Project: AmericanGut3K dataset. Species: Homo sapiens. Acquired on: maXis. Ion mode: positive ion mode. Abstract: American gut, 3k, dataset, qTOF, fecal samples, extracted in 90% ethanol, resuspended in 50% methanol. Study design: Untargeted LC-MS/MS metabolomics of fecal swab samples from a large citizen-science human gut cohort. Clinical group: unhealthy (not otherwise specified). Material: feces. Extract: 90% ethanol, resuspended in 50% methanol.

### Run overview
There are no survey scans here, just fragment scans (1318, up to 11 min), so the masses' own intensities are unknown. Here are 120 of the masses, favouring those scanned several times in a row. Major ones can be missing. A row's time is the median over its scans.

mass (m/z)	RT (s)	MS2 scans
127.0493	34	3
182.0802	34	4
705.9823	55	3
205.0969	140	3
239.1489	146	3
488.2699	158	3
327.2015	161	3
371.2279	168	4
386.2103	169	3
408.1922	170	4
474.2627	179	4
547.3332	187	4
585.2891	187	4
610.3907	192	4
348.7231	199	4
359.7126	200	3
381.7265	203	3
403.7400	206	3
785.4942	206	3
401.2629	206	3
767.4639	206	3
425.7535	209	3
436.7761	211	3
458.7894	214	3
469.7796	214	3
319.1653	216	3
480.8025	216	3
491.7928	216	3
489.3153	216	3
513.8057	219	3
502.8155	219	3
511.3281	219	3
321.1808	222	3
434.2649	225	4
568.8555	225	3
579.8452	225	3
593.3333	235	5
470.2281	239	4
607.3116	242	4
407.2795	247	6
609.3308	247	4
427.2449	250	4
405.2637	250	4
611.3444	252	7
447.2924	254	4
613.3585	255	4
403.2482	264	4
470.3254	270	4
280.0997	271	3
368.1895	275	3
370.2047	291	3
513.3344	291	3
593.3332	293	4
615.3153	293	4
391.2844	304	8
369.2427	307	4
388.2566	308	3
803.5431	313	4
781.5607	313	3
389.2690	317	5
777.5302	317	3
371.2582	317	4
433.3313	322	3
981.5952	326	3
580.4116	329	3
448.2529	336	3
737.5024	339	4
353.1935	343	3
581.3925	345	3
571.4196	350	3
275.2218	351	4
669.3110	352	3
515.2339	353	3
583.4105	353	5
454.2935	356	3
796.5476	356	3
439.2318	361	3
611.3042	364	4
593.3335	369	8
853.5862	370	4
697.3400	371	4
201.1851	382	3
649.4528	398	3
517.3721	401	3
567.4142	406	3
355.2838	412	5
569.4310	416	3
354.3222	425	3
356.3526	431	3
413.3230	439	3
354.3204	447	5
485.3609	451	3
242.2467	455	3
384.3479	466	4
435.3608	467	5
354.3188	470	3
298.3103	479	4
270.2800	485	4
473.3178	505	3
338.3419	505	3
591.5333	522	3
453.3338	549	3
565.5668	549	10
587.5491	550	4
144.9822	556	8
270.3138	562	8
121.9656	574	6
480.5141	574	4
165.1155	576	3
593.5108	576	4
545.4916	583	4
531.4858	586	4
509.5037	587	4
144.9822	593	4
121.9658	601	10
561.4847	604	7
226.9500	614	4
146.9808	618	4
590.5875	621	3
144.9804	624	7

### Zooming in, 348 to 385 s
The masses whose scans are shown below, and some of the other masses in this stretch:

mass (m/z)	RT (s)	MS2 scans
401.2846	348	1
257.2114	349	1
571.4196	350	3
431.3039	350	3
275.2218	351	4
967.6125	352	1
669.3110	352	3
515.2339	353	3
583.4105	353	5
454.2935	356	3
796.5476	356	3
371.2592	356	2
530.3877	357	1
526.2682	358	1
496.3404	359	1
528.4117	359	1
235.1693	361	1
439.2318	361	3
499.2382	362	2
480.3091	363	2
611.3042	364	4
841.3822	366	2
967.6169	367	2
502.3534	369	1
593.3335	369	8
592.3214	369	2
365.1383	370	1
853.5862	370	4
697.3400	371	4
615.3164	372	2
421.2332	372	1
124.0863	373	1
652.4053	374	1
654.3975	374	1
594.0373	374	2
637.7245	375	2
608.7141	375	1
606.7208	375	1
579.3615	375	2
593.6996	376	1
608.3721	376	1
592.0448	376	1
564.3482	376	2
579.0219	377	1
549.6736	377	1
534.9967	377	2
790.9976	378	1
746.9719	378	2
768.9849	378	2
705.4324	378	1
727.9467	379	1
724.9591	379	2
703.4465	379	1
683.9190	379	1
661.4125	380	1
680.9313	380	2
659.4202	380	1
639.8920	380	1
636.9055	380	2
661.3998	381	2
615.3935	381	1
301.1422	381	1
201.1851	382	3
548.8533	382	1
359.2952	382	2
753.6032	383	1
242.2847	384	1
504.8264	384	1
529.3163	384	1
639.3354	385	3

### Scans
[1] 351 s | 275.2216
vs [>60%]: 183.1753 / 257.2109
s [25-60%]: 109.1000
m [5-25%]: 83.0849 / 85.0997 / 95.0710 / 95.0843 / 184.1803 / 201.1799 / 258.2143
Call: Neutral losses: H2O to 257.2109. Low-mass fragments fit 83.0849 C6H11+.

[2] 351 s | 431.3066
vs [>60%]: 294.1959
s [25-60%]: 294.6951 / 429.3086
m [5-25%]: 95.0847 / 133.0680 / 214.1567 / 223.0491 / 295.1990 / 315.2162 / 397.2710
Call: Low-mass fragments fit 95.0847 C7H11+.

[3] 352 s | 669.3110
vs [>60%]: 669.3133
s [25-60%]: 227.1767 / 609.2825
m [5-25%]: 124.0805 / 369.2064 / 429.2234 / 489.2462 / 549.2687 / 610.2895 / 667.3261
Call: Neutral losses: C6H12O6 to 489.2462.

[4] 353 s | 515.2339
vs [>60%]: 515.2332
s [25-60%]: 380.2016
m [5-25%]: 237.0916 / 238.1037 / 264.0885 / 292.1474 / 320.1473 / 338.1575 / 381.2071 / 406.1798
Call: Likely formula C31H31FN2O4 ([M+H]+, ion C31H32FN2O4+). Estimated probability 0.81.
Assigned peaks: 515.2332 C31H32FN2O4+ (precursor); 292.1474 C20H19FN+
Candidates for C31H31FN2O4 [M+H]+, with the chance of each: 16% CC(C)c1c(C(=O)Nc2ccc(O)cc2)c(-c2ccccc2)c(-c2ccc(F)cc2)n1CCCCC(=O)O (in silico); 84% other

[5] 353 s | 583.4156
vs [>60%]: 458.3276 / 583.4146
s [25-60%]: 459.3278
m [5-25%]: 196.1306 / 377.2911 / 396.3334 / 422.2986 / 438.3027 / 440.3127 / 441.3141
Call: Ion formula probably C28H59N2O10+. Another ion of the same compound would help confirm this.

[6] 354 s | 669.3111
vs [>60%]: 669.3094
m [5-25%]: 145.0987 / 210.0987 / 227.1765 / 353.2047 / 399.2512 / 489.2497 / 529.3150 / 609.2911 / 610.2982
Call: Ion formula probably C31H50NaO14+. A better scan would help confirm this.

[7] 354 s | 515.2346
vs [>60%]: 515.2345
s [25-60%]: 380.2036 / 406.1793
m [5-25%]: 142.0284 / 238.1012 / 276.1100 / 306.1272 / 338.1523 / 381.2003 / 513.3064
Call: Likely formula C31H31FN2O4 ([M+H]+, ion C31H32FN2O4+). A better scan would help confirm this. Estimated probability 0.79.
Assigned peaks: 515.2345 C31H32FN2O4+ (precursor); 381.2003 C28H26F+ (C3H6N2O4 lost); 380.2036 C24H27FNO2+ (C7H5NO2 lost); 276.1100 C14H16N2O4+•; 238.1012 C16H13FN+
Candidates for C31H31FN2O4 [M+H]+, with the chance of each: 12% CC(C)c1c(C(=O)Nc2ccc(O)cc2)c(-c2ccccc2)c(-c2ccc(F)cc2)n1CCCCC(=O)O (in silico); 88% other

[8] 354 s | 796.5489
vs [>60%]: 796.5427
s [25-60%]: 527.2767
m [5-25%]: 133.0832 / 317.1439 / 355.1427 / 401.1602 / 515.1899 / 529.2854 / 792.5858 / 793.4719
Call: Ion formula probably C42H80NNaO9P+. Another ion of the same compound would help confirm this.

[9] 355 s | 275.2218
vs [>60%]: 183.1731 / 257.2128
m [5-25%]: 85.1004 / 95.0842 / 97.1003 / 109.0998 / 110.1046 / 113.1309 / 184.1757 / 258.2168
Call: Ion formula probably C15H31O4+. Another ion of the same compound would help confirm this.

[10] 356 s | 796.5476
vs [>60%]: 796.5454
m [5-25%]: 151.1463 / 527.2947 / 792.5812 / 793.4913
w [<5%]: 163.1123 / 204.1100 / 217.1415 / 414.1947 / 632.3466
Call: Ion formula probably C42H80NNaO9P+. Another ion of the same compound would help confirm this.

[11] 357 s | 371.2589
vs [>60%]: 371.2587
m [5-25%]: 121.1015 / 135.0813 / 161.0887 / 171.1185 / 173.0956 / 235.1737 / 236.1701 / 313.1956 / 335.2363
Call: Ion formula C24H35O3+; adduct and structure open. A better scan would help confirm this.

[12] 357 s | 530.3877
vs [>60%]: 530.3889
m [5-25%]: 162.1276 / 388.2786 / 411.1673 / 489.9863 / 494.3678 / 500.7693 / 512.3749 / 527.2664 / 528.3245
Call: Neutral losses: H2O to 512.3749, 2 H2O to 494.3678. Low-mass fragments fit 162.1276 C11H16N+.

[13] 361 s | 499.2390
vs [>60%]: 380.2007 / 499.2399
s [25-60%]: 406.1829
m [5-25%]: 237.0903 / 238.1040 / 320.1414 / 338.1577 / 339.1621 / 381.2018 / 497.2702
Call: Likely CC(C)c1c(C(=O)Nc2ccccc2)c(-c2ccccc2)c(-c2ccc(F)cc2)n1CCCCC(=O)O (C31H31FN2O3, [M+H]+). Estimated probability 0.70.
Assigned peaks: 499.2399 C31H32FN2O3+ (precursor); 320.1414 C24H18N+ (C7H14FNO3 lost)
Candidates for C31H31FN2O3 [M+H]+, with the chance of each: 70% CC(C)c1c(C(=O)Nc2ccccc2)c(-c2ccccc2)c(-c2ccc(F)cc2)n1CCCCC(=O)O; 30% other

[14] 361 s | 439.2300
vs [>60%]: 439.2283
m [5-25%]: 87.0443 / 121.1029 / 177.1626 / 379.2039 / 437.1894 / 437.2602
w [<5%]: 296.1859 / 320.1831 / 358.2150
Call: Ion formula probably C21H36NaO8+.

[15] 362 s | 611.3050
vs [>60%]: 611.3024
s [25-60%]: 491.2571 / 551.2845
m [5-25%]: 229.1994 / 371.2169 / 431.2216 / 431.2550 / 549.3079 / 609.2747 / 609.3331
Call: Ion formula probably C29H48NaO12+. A better scan would help confirm this.

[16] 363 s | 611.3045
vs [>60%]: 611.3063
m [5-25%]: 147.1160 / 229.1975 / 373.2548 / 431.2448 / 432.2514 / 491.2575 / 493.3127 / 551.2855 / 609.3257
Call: Ion formula probably C29H48NaO12+. A better scan would help confirm this.

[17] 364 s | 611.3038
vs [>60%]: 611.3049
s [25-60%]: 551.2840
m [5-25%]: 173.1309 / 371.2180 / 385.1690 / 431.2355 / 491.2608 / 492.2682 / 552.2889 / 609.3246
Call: Ion formula probably C29H48NaO12+. Estimated probability 0.59.
Assigned peaks: 611.3049 C29H48NaO12+ (precursor); 385.1690 C15H29O11+; 371.2180 C21H32NaO4+

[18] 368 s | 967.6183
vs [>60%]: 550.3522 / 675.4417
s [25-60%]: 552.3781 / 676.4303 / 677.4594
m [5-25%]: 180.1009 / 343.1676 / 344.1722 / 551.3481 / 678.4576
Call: Not annotated.

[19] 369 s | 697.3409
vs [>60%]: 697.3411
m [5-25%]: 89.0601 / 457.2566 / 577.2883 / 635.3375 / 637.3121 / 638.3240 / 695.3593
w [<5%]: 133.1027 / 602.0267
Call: Ion formula probably C33H54NaO14+.

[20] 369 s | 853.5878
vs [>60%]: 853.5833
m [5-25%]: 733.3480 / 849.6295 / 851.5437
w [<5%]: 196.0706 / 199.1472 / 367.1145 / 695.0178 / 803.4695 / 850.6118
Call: Ion formula probably C42H86NaO15+. Another ion of the same compound would help confirm this.

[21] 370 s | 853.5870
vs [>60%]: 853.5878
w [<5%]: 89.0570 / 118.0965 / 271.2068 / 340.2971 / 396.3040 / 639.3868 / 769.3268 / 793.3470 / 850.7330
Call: Ion formula probably C42H86NaO15+. Another ion of the same compound would help confirm this.

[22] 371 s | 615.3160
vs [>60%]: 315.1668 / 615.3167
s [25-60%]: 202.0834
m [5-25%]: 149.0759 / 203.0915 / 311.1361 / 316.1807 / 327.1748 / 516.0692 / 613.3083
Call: Likely formula C33H44N4O6 ([M+Na]+, ion C33H44N4NaO6+). Estimated probability 0.88. Likely class: Tetrapyrroles and derivatives. Another ion of the same compound would help confirm this.
Assigned peaks: 615.3167 C33H44N4NaO6+ (precursor); 327.1748 C24H23O+; 316.1807 C21H22N3+; 202.0834 C10H13NNaO2+

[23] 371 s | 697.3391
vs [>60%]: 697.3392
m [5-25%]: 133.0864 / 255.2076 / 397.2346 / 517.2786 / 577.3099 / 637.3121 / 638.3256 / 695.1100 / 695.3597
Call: Ion formula probably C33H54NaO14+. A better scan would help confirm this.

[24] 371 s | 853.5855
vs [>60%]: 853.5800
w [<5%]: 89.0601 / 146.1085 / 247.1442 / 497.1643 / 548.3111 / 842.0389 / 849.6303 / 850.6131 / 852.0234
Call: Ion formula probably C42H86NaO15+. Another ion of the same compound would help confirm this.

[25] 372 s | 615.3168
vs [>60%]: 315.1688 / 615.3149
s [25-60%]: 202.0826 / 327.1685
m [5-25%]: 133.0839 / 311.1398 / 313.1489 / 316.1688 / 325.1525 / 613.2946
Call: Likely formula C33H44N4O6 ([M+Na]+, ion C33H44N4NaO6+). Estimated probability 0.86. Likely class: Tetrapyrroles and derivatives. Another ion of the same compound would help confirm this.
Assigned peaks: 615.3149 C33H44N4NaO6+ (precursor); 316.1688 C22H22NO+

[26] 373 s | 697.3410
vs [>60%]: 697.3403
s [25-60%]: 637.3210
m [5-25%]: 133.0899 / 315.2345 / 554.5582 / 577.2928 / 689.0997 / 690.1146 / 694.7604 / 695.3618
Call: Ion formula probably C33H54NaO14+. A better scan would help confirm this.

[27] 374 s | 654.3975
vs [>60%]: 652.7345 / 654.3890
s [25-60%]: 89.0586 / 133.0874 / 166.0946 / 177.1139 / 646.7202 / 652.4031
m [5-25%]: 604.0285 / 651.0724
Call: Low-mass fragments fit 89.0586 C4H9O2+.

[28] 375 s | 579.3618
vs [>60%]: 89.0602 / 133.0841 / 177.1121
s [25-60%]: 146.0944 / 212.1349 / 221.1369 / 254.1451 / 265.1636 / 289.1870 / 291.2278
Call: Low-mass fragments fit 89.0602 C4H9O2+.

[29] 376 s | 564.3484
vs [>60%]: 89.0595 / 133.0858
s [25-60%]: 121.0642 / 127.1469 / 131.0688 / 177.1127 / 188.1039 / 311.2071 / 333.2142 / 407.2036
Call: Low-mass fragments fit 127.1469 C9H19+, 89.0595 C4H9O2+.

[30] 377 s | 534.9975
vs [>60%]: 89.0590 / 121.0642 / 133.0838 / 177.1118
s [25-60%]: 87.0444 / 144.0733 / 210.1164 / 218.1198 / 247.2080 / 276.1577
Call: Low-mass fragments fit 89.0590 C4H9O2+, 87.0444 C4H7O2+.

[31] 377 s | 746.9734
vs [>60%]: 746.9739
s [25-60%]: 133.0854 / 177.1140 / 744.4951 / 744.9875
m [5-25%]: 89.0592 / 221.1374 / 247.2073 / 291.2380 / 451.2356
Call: Low-mass fragments fit 89.0592 C4H9O2+.

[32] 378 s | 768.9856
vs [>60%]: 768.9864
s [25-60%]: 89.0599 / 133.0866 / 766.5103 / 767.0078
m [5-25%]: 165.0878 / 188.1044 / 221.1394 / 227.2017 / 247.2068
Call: Low-mass fragments fit 133.0866 C6H13O3+, 89.0599 C4H9O2+.

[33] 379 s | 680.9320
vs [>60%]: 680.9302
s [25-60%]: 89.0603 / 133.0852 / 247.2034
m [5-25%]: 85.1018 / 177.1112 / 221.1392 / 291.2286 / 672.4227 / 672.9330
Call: Low-mass fragments fit 89.0603 C4H9O2+, 85.1018 C6H13+.

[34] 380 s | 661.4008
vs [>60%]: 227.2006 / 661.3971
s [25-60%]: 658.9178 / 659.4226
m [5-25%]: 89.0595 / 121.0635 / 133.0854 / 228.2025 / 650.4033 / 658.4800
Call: Ion formula probably C30H61O15+.

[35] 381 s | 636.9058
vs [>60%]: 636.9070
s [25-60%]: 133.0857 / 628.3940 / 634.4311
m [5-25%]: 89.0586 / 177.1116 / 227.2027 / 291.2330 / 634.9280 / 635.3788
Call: Low-mass fragments fit 89.0586 C4H9O2+.

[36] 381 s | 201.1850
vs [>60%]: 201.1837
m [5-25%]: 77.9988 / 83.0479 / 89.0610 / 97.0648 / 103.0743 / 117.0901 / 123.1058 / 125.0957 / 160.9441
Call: Ion formula C12H25O2+; adduct and structure open. A better scan would help confirm this.

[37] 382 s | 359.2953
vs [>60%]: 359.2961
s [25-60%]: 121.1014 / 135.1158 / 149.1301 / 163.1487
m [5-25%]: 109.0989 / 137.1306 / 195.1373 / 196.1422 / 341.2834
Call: Ion formula C24H39O2+; adduct and structure open.

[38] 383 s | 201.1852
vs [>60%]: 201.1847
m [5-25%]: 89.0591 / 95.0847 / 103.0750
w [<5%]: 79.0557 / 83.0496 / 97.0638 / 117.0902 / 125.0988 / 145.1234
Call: Likely formula C12H24O2 ([M+H]+, ion C12H25O2+). Estimated probability 0.97. Likely class: Fatty Acyls.
Assigned peaks: 201.1847 C12H25O2+ (precursor); 117.0902 C6H13O2+ (C6H12 lost); 103.0750 C5H11O2+ (C7H14 lost); 97.0638 C6H9O+; 95.0847 C7H11+; 83.0496 C5H7O+

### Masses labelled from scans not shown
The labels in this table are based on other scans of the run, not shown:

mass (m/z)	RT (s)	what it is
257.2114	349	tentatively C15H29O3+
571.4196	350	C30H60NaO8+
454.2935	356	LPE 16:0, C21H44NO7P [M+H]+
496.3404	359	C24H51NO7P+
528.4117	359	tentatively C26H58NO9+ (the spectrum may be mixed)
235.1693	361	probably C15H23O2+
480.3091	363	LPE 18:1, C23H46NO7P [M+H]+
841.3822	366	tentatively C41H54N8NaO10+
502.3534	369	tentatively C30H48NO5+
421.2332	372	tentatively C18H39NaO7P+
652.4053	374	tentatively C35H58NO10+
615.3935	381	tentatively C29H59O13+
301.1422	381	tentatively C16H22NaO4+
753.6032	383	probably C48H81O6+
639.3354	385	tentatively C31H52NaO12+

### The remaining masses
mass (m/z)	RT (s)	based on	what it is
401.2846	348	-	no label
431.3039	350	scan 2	no label
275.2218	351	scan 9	tentatively C15H31O4+
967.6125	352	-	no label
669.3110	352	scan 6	tentatively C31H50NaO14+
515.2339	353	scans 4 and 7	probably C31H31FN2O4 [M+H]+
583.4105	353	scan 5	tentatively C28H59N2O10+
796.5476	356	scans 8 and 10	tentatively C42H80NNaO9P+
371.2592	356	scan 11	probably C24H35O3+
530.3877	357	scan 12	no label
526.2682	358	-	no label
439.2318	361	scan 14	tentatively C21H36NaO8+
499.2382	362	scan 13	likely CC(C)c1c(C(=O)Nc2ccccc2)c(-c2ccccc2)c(-c2ccc(F)cc2)n1CCCCC(=O)O, C31H31FN2O3 [M+H]+
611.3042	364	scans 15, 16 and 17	tentatively C29H48NaO12+
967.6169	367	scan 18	no label
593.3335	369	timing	probably [M+H]+ of the molecule that gives 615.3164 (C33H44N4O6)
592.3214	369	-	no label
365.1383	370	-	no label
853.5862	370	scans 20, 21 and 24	tentatively C42H86NaO15+
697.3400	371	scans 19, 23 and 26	tentatively C33H54NaO14+
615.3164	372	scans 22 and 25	probably C33H44N4O6 [M+Na]+
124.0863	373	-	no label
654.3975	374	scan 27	no label
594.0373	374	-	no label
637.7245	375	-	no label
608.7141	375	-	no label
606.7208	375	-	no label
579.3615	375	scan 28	no label
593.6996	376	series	likely a PEG-type polymer or detergent, one of a series 44.026 Da apart in neutral mass
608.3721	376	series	likely a PEG-type polymer or detergent, one of a series 44.026 Da apart in neutral mass
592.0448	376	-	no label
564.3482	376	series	likely a PEG-type polymer or detergent, one of a series 44.026 Da apart in neutral mass
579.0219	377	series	likely a PEG-type polymer or detergent, one of a series 44.026 Da apart in neutral mass
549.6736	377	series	likely a PEG-type polymer or detergent, one of a series 44.026 Da apart in neutral mass
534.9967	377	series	likely a PEG-type polymer or detergent, one of a series 44.026 Da apart in neutral mass
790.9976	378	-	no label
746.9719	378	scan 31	no label
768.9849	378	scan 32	no label
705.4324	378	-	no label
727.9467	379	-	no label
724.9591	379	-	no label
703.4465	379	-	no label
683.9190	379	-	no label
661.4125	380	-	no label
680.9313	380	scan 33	no label
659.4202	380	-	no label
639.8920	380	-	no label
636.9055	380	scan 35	no label
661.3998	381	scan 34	tentatively C30H61O15+
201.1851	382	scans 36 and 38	probably C12H24O2 [M+H]+
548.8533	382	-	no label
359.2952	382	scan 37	probably C24H39O2+
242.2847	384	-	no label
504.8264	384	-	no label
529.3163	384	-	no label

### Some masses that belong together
- At 372 s, 2 masses probably come from one molecule, C33H44N4O6: 615.3164 [M+Na]+ and 593.3335 [M+H]+.